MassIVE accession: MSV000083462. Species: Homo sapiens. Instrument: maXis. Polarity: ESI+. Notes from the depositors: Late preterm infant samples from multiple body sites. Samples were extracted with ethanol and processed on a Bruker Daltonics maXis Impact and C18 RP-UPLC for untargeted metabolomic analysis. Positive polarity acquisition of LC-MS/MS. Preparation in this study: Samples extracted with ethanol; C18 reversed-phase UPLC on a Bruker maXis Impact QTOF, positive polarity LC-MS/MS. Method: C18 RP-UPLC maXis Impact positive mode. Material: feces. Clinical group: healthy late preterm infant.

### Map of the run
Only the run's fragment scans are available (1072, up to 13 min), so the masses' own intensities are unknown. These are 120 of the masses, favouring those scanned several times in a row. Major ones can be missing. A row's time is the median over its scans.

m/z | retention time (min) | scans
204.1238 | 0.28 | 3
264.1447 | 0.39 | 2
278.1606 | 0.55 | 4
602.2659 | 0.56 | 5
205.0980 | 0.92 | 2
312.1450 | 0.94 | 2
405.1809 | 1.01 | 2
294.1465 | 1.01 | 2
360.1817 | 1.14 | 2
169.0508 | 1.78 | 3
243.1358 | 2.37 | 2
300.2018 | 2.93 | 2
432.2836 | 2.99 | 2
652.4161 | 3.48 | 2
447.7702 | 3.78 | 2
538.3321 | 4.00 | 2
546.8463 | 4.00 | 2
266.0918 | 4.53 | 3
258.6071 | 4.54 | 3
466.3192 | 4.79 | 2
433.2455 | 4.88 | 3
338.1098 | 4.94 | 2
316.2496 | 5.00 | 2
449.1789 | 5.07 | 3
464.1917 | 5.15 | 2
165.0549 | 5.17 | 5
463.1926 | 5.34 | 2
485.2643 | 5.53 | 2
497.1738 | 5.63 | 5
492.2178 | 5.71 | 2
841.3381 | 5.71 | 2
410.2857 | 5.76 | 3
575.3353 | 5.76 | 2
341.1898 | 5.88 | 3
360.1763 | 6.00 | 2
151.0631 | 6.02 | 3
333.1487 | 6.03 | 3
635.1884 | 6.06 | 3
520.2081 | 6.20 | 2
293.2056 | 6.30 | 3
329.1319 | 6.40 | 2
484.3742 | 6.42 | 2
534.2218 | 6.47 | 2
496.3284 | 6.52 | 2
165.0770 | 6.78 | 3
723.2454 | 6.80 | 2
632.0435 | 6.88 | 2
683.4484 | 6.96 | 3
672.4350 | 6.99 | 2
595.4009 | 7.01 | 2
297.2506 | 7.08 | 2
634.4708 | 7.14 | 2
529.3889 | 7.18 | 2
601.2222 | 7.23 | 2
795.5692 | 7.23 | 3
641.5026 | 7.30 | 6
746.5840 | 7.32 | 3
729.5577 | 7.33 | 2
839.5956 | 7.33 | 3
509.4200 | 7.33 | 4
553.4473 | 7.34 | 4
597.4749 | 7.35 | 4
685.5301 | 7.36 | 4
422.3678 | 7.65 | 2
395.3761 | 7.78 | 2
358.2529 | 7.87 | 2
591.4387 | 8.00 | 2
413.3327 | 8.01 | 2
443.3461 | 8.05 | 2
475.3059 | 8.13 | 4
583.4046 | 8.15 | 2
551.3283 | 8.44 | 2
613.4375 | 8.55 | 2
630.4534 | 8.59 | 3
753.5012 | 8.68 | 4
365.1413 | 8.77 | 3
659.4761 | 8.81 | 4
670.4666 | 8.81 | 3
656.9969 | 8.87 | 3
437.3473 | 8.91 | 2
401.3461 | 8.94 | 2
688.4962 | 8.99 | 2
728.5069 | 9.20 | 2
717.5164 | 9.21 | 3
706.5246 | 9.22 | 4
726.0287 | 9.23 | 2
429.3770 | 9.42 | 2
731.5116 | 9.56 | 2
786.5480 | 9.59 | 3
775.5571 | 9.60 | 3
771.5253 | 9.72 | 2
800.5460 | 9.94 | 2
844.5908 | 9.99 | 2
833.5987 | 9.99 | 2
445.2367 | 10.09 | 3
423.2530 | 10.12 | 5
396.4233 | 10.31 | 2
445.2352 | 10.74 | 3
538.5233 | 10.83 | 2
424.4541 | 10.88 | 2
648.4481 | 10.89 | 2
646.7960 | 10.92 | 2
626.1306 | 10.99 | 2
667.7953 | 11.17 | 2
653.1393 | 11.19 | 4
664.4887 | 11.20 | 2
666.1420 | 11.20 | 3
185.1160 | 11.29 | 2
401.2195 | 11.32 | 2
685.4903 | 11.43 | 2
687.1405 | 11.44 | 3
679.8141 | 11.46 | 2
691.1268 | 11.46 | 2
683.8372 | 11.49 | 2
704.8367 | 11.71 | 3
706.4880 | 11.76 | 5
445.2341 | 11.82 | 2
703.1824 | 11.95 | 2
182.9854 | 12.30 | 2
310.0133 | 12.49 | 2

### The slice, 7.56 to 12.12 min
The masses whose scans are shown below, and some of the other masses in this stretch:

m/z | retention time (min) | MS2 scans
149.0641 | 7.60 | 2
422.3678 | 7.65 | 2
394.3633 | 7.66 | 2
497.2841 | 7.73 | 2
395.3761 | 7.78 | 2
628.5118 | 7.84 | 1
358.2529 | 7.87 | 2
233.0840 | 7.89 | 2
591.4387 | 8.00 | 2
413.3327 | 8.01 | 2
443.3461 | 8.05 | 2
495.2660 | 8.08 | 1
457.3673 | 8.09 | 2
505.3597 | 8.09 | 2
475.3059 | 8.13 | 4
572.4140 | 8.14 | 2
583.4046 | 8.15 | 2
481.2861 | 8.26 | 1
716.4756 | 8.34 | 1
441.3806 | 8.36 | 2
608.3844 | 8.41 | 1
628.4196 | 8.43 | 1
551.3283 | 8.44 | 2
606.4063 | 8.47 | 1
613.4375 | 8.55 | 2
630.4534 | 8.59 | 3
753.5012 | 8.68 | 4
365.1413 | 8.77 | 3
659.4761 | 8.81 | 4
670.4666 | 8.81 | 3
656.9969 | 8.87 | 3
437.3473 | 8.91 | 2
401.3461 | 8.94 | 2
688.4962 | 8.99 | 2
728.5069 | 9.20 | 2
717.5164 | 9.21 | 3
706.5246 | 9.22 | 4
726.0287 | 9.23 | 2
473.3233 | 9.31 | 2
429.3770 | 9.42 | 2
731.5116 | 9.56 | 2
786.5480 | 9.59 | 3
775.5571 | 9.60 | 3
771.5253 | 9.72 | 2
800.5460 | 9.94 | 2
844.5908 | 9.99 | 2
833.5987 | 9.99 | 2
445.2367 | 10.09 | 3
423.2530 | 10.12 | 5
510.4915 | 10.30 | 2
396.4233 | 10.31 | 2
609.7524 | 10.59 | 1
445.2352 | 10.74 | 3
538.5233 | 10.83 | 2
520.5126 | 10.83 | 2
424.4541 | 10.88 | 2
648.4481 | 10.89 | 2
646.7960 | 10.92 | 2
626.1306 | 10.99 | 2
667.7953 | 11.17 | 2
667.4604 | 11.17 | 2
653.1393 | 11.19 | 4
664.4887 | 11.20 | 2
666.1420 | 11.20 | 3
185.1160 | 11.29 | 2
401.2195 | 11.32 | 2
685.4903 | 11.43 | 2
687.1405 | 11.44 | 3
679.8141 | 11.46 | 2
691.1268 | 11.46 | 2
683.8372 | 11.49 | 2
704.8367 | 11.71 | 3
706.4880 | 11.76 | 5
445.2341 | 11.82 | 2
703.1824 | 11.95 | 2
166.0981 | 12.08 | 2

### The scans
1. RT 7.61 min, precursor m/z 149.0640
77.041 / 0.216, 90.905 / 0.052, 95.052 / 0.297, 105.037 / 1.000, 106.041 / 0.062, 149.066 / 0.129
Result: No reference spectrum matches. Formula candidates: C6H13O2S+ 0.38.

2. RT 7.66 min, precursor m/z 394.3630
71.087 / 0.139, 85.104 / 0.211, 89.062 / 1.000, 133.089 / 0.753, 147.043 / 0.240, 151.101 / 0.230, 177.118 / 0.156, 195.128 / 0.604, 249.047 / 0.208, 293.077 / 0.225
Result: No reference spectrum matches. No formula scored well. By mass alone: 89.062 C4H9O2+, 71.087 C5H11+. Often a marker: 89.062 (polyethylene glycol unit); isomers are possible.

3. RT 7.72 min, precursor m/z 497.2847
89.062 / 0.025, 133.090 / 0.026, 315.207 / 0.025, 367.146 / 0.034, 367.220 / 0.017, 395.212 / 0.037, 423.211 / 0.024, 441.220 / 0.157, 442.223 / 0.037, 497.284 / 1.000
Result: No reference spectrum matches. No formula scored well. Neutral losses: C4H8 to 441.220.

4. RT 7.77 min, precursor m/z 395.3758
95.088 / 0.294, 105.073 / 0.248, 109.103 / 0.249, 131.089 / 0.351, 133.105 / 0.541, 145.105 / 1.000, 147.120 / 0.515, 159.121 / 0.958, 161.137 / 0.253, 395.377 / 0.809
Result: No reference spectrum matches. No formula scored well. By mass alone: 109.103 C8H13+.

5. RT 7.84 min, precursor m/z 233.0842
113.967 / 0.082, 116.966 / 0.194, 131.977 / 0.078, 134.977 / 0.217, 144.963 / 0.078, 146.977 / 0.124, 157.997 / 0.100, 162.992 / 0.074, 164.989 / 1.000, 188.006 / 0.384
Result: Reads as metal adduct ion. Confidence 0.61.

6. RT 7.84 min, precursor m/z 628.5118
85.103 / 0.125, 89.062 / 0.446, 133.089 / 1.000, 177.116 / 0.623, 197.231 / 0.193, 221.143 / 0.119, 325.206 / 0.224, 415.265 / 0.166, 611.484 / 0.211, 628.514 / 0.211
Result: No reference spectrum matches. No formula scored well. Neutral losses: NH3 to 611.484. By mass alone: 85.103 C6H13+.

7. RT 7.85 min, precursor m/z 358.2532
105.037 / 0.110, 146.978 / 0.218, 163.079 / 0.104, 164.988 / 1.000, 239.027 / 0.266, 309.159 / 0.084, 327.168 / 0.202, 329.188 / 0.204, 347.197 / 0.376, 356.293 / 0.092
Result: Likely calcium adduct ion: CaC17H38N2O3+. Confidence 0.51.

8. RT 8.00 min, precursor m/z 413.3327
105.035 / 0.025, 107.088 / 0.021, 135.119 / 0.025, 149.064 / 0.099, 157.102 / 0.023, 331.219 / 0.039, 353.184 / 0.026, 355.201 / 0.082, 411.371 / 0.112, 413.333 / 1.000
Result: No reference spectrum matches. No formula scored well. By mass alone: 157.102 C12H13+, 135.119 C10H15+, 107.088 C8H11+.

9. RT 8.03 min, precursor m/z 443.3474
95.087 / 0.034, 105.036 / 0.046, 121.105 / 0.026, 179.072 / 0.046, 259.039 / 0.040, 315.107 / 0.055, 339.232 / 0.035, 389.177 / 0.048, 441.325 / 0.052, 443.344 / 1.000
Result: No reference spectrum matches. No formula scored well. By mass alone: 95.087 C7H11+.

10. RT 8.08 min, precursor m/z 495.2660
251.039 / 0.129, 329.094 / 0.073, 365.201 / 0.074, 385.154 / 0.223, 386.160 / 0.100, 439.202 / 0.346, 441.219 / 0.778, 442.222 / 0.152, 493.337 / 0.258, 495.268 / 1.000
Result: Ion C30H40O4P+, likely [M+H]+ of C30H39O4P; structure open. A better scan would help confirm this. Confidence 0.74.
Candidates for C30H39O4P [M+H]+, with the chance of each:
  tris(4-tert-butylphenyl) phosphate, CC(C)(C)c1ccc(OP(=O)(Oc2ccc(C(C)(C)C)cc2)Oc2ccc(C(C)(C)C)cc2)cc1: 33%
  tris[4-(2-methylpropyl)phenyl] phosphate, CC(C)Cc1ccc(OP(=O)(Oc2ccc(CC(C)C)cc2)Oc2ccc(CC(C)C)cc2)cc1: 10%
  none of these: 57%
Peaks:
  495.268 C30H40O4P+ (precursor)
  441.219 C26H34O4P+
  439.202 C26H32O4P+
  329.094 C18H18O4P+

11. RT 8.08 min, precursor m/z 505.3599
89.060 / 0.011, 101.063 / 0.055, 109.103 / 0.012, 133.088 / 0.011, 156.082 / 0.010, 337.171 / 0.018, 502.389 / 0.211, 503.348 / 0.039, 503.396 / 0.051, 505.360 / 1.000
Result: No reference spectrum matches. No formula scored well. By mass alone: 109.103 C8H13+, 89.060 C4H9O2+.

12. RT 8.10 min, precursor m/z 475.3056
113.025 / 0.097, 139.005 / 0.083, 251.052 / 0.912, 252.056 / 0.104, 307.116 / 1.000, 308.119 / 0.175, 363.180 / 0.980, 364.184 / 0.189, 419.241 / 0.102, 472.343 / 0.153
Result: Ion C28H44O4P+, likely [M+H]+ of C28H43O4P; structure open. Some main peaks are unassigned, so the spectrum may be mixed.

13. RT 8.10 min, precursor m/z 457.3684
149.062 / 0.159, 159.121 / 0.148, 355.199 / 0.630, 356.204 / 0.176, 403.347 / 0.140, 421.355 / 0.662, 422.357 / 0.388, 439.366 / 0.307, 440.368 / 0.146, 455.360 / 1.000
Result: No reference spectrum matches. No formula scored well.

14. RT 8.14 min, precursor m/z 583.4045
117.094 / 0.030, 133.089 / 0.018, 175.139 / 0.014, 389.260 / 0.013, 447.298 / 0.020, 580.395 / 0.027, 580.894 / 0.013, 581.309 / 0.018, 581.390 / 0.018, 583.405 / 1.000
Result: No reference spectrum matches. No formula scored well.

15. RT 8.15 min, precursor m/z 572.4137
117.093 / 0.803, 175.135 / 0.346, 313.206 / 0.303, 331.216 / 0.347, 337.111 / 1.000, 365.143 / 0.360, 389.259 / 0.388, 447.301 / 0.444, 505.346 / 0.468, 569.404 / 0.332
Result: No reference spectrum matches. No formula scored well. By mass alone: 117.093 C6H13O2+.

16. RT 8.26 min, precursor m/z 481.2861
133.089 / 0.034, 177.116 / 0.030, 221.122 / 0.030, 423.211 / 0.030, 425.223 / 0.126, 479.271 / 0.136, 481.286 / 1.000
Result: Ion formula probably C32H37N2O2+. A better scan would help confirm this. Confidence 0.71.
Candidates for C32H36N2O2 [M+H]+, with the chance of each:
  4-[4-(4-butoxyanilino)phenyl]-N-(4-butoxyphenyl)aniline, CCCCOc1ccc(Nc2ccc(-c3ccc(Nc4ccc(OCCCC)cc4)cc3)cc2)cc1: 6%
  CCCCn1c2cc3c(=O)c4c(C)cc(C)cc4n(CCCC)c3cc2c(=O)c2c(C)cc(C)cc21: 5%
  2,5,9-tributyl-12H-quinolino[2,3-b]acridine-7,14-dione, CCCCc1ccc2[nH]c3cc4c(=O)c5cc(CCCC)ccc5n(CCCC)c4cc3c(=O)c2c1: 3%
  none of these: 86%
Peaks:
  481.286 C32H37N2O2+ (precursor)
  425.223 C28H29N2O2+
  423.211 C28H27N2O2+

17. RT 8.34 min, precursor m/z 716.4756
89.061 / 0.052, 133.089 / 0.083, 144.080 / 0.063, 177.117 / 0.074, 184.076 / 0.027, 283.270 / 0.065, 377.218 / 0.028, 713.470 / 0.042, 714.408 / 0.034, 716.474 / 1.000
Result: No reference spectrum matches. No formula scored well. By mass alone: 89.061 C4H9O2+. Often a marker: 89.061 (polyethylene glycol unit); isomers are possible.

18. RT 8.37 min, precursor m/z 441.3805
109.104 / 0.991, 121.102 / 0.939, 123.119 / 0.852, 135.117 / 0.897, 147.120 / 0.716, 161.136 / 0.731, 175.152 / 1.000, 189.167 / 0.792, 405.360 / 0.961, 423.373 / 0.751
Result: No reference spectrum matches. No formula scored well. Neutral losses: H2O to 423.373, 2 H2O to 405.360. By mass alone: 121.102 C9H13+.

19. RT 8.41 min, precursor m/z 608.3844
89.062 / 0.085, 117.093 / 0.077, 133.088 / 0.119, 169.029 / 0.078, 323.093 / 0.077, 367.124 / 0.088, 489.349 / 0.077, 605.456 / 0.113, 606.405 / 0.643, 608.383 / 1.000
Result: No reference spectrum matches. No formula scored well. By mass alone: 117.093 C6H13O2+, 89.062 C4H9O2+.

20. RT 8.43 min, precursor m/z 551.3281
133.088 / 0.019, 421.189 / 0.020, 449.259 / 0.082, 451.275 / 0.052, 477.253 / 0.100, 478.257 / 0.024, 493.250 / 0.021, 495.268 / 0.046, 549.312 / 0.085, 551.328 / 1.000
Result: Ion formula probably C33H44FN2O4+. A better scan would help confirm this.

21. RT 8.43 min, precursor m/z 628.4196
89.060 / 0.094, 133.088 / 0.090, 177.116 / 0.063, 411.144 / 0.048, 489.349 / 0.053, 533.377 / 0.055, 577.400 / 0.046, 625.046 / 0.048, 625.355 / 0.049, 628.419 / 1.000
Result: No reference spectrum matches. No formula scored well. By mass alone: 89.060 C4H9O2+. Often a marker: 89.060 (polyethylene glycol unit); isomers are possible.

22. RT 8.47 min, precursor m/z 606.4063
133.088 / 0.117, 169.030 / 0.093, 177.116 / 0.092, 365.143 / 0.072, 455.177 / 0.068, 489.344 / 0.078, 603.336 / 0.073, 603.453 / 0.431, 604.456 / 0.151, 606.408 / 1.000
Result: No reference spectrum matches. No formula scored well.

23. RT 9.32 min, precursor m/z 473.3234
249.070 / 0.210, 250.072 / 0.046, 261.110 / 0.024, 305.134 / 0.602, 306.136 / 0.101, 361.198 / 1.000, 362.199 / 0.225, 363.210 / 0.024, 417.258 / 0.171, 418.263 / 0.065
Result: Ion C29H46O3P+, likely [M+H]+ of C29H45O3P; structure open. Confidence 0.94.
Candidates for C29H45O3P [M+H]+, with the chance of each:
  CC(C)(C)c1ccc(OP(C)(=O)Oc2ccc(C(C)(C)C)cc2C(C)(C)C)c(C(C)(C)C)c1: 25%
  bis(2,4-ditert-butylphenyl) methyl phosphite, COP(Oc1ccc(C(C)(C)C)cc1C(C)(C)C)Oc1ccc(C(C)(C)C)cc1C(C)(C)C: 14%
  Cc1cc(C(C)(C)C)c(OP(O)Oc2ccc(C(C)(C)C)cc2C(C)(C)C)c(C(C)(C)C)c1: 11%
  none of these: 50%
Peaks:
  417.258 C25H38O3P+
  361.198 C21H30O3P+
  305.134 C17H22O3P+

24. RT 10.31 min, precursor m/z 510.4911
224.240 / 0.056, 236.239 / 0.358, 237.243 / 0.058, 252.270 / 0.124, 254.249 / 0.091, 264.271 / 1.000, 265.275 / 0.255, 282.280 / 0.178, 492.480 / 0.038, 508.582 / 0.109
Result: [M+H]+ of Cer 32:1;O2, C32H63NO3 (rule-based lipid annotation). Only the total of carbons and double bonds is known.
Peaks:
  282.280 C18H36NO+
  264.271 C18H34N+
  254.249 C16H32NO+
  252.270 C17H34N+
  236.239 C16H30N+
  224.240 C15H30N+

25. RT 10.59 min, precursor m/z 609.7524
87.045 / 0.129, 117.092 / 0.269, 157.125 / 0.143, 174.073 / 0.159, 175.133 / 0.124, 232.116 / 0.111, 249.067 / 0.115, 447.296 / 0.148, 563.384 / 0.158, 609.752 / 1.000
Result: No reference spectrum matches. No formula scored well. By mass alone: 157.125 C9H17O2+, 87.045 C4H7O2+.

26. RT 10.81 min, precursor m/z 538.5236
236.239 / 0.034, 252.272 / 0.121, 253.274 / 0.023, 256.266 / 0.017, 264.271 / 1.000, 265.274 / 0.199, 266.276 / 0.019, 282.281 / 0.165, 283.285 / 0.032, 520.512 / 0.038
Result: The fragments point to ceramide: Cer 18:1;O2/16:0, C34H67NO3, [M+H]+. Double-bond positions are not determined.
Peaks:
  282.281 C18H36NO+
  264.271 C18H34N+
  252.272 C17H34N+

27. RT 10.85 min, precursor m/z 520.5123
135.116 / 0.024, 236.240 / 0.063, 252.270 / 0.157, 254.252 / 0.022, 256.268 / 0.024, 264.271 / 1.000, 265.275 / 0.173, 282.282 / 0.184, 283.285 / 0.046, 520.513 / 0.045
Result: Appears at about the same time as scan 26, and the two masses fit one molecule, C34H67NO3, as [M+H]+ there and [M+H-H2O]+ here. The fragments point to ceramide: Cer 18:1;O2/16:0, C34H67NO3, [M+H-H2O]+.
Peaks:
  520.513 C34H66NO2+ (precursor)
  282.282 C18H36NO+
  264.271 C18H34N+
  252.270 C17H34N+
  236.240 C16H30N+

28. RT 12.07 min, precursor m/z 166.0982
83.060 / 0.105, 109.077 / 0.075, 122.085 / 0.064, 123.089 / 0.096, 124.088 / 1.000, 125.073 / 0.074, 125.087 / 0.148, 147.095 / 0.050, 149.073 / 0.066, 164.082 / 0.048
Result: Ion C8H12N3O+, likely [M+H]+ of C8H11N3O; structure open. Confidence 0.86.
Candidates for C8H11N3O [M+H]+, with the chance of each:
  N-(2,5-dimethylpyrimidin-4-yl)acetamide, CC(=O)Nc1nc(C)ncc1C (in silico): 9%
  CC(=O)Nc1cnc(C)nc1C (in silico): 4%
  CC(=O)Nc1nc(C)cnc1C (in silico): 4%
  none of these: 83%
Peaks:
  149.073 C8H9N2O+
  125.073 C6H9N2O+
  124.088 C6H10N3+
  109.077 C6H9N2+
  83.060 C4H7N2+

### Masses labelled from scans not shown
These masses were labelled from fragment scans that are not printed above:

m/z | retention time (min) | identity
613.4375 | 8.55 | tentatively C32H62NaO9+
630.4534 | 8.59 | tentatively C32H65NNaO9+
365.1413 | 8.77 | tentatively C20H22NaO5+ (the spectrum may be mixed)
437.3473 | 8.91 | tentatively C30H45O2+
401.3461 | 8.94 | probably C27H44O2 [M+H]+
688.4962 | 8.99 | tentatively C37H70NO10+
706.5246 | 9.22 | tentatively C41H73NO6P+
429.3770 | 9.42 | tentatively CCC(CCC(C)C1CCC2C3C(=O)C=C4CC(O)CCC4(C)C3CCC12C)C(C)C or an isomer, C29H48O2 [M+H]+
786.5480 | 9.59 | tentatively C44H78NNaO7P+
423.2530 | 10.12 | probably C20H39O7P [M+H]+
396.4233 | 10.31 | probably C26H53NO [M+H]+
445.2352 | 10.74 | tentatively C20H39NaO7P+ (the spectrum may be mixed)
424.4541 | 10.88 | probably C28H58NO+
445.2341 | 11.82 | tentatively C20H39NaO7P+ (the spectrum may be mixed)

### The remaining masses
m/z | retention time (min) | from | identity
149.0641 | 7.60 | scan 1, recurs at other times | no label (perhaps background, or a peak's tail)
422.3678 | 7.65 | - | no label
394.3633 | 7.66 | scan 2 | no label
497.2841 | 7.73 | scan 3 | no label
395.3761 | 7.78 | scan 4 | no label
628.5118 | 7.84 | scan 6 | no label
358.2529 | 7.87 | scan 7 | probably a calcium adduct ion
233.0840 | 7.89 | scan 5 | probably a metal adduct ion
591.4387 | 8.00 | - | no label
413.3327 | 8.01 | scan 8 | no label
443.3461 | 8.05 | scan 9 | no label
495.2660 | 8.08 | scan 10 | probably C30H39O4P [M+H]+
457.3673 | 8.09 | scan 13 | no label
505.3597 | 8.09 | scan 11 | no label
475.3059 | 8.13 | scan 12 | probably C28H43O4P [M+H]+ (the spectrum may be mixed)
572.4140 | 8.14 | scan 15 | no label
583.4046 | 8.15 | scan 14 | no label
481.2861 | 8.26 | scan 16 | tentatively C32H37N2O2+
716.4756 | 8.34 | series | likely a PEG-type polymer or detergent, one of a series 44.026 Da apart in neutral mass
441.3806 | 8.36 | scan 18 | no label
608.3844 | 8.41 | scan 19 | no label
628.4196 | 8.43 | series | likely a PEG-type polymer or detergent, one of a series 44.026 Da apart in neutral mass
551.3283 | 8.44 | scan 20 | tentatively C33H44FN2O4+
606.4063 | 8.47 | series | likely a PEG-type polymer or detergent, one of a series 44.026 Da apart in neutral mass
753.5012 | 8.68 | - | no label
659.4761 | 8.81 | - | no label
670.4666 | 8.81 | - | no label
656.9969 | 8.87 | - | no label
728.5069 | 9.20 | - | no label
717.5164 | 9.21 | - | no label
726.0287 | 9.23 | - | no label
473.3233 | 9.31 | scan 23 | probably C29H45O3P [M+H]+
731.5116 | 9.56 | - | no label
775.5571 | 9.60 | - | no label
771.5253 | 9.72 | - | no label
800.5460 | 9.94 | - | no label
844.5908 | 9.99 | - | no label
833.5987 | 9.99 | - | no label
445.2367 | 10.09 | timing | probably [M+Na]+ of the molecule that gives 423.2530 (C20H39O7P)
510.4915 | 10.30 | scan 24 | Cer 32:1;O2, C32H63NO3 [M+H]+
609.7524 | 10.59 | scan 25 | no label
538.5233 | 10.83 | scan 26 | Cer 18:1;O2/16:0, C34H67NO3 [M+H]+
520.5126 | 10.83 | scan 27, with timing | probably [M+H-H2O]+ of the molecule that gives 538.5233 (Cer 18:1;O2/16:0)
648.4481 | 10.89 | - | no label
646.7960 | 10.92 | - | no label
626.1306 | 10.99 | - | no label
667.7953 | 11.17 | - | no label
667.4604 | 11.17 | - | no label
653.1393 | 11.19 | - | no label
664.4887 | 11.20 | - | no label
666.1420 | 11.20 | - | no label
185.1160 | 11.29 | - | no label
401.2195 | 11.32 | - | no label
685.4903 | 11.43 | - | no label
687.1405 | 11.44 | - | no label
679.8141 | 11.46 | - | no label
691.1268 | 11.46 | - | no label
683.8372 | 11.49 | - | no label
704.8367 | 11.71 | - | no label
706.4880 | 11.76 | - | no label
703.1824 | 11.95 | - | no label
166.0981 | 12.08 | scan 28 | probably C8H11N3O [M+H]+

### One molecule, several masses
- At 10.12 min, 2 masses probably come from one molecule, C20H39O7P: 423.2530 [M+H]+ and 445.2367 [M+Na]+.
- At 10.83 min, 2 masses probably come from one molecule, Cer 18:1;O2/16:0 (C34H67NO3): 538.5233 [M+H]+ and 520.5126 [M+H-H2O]+.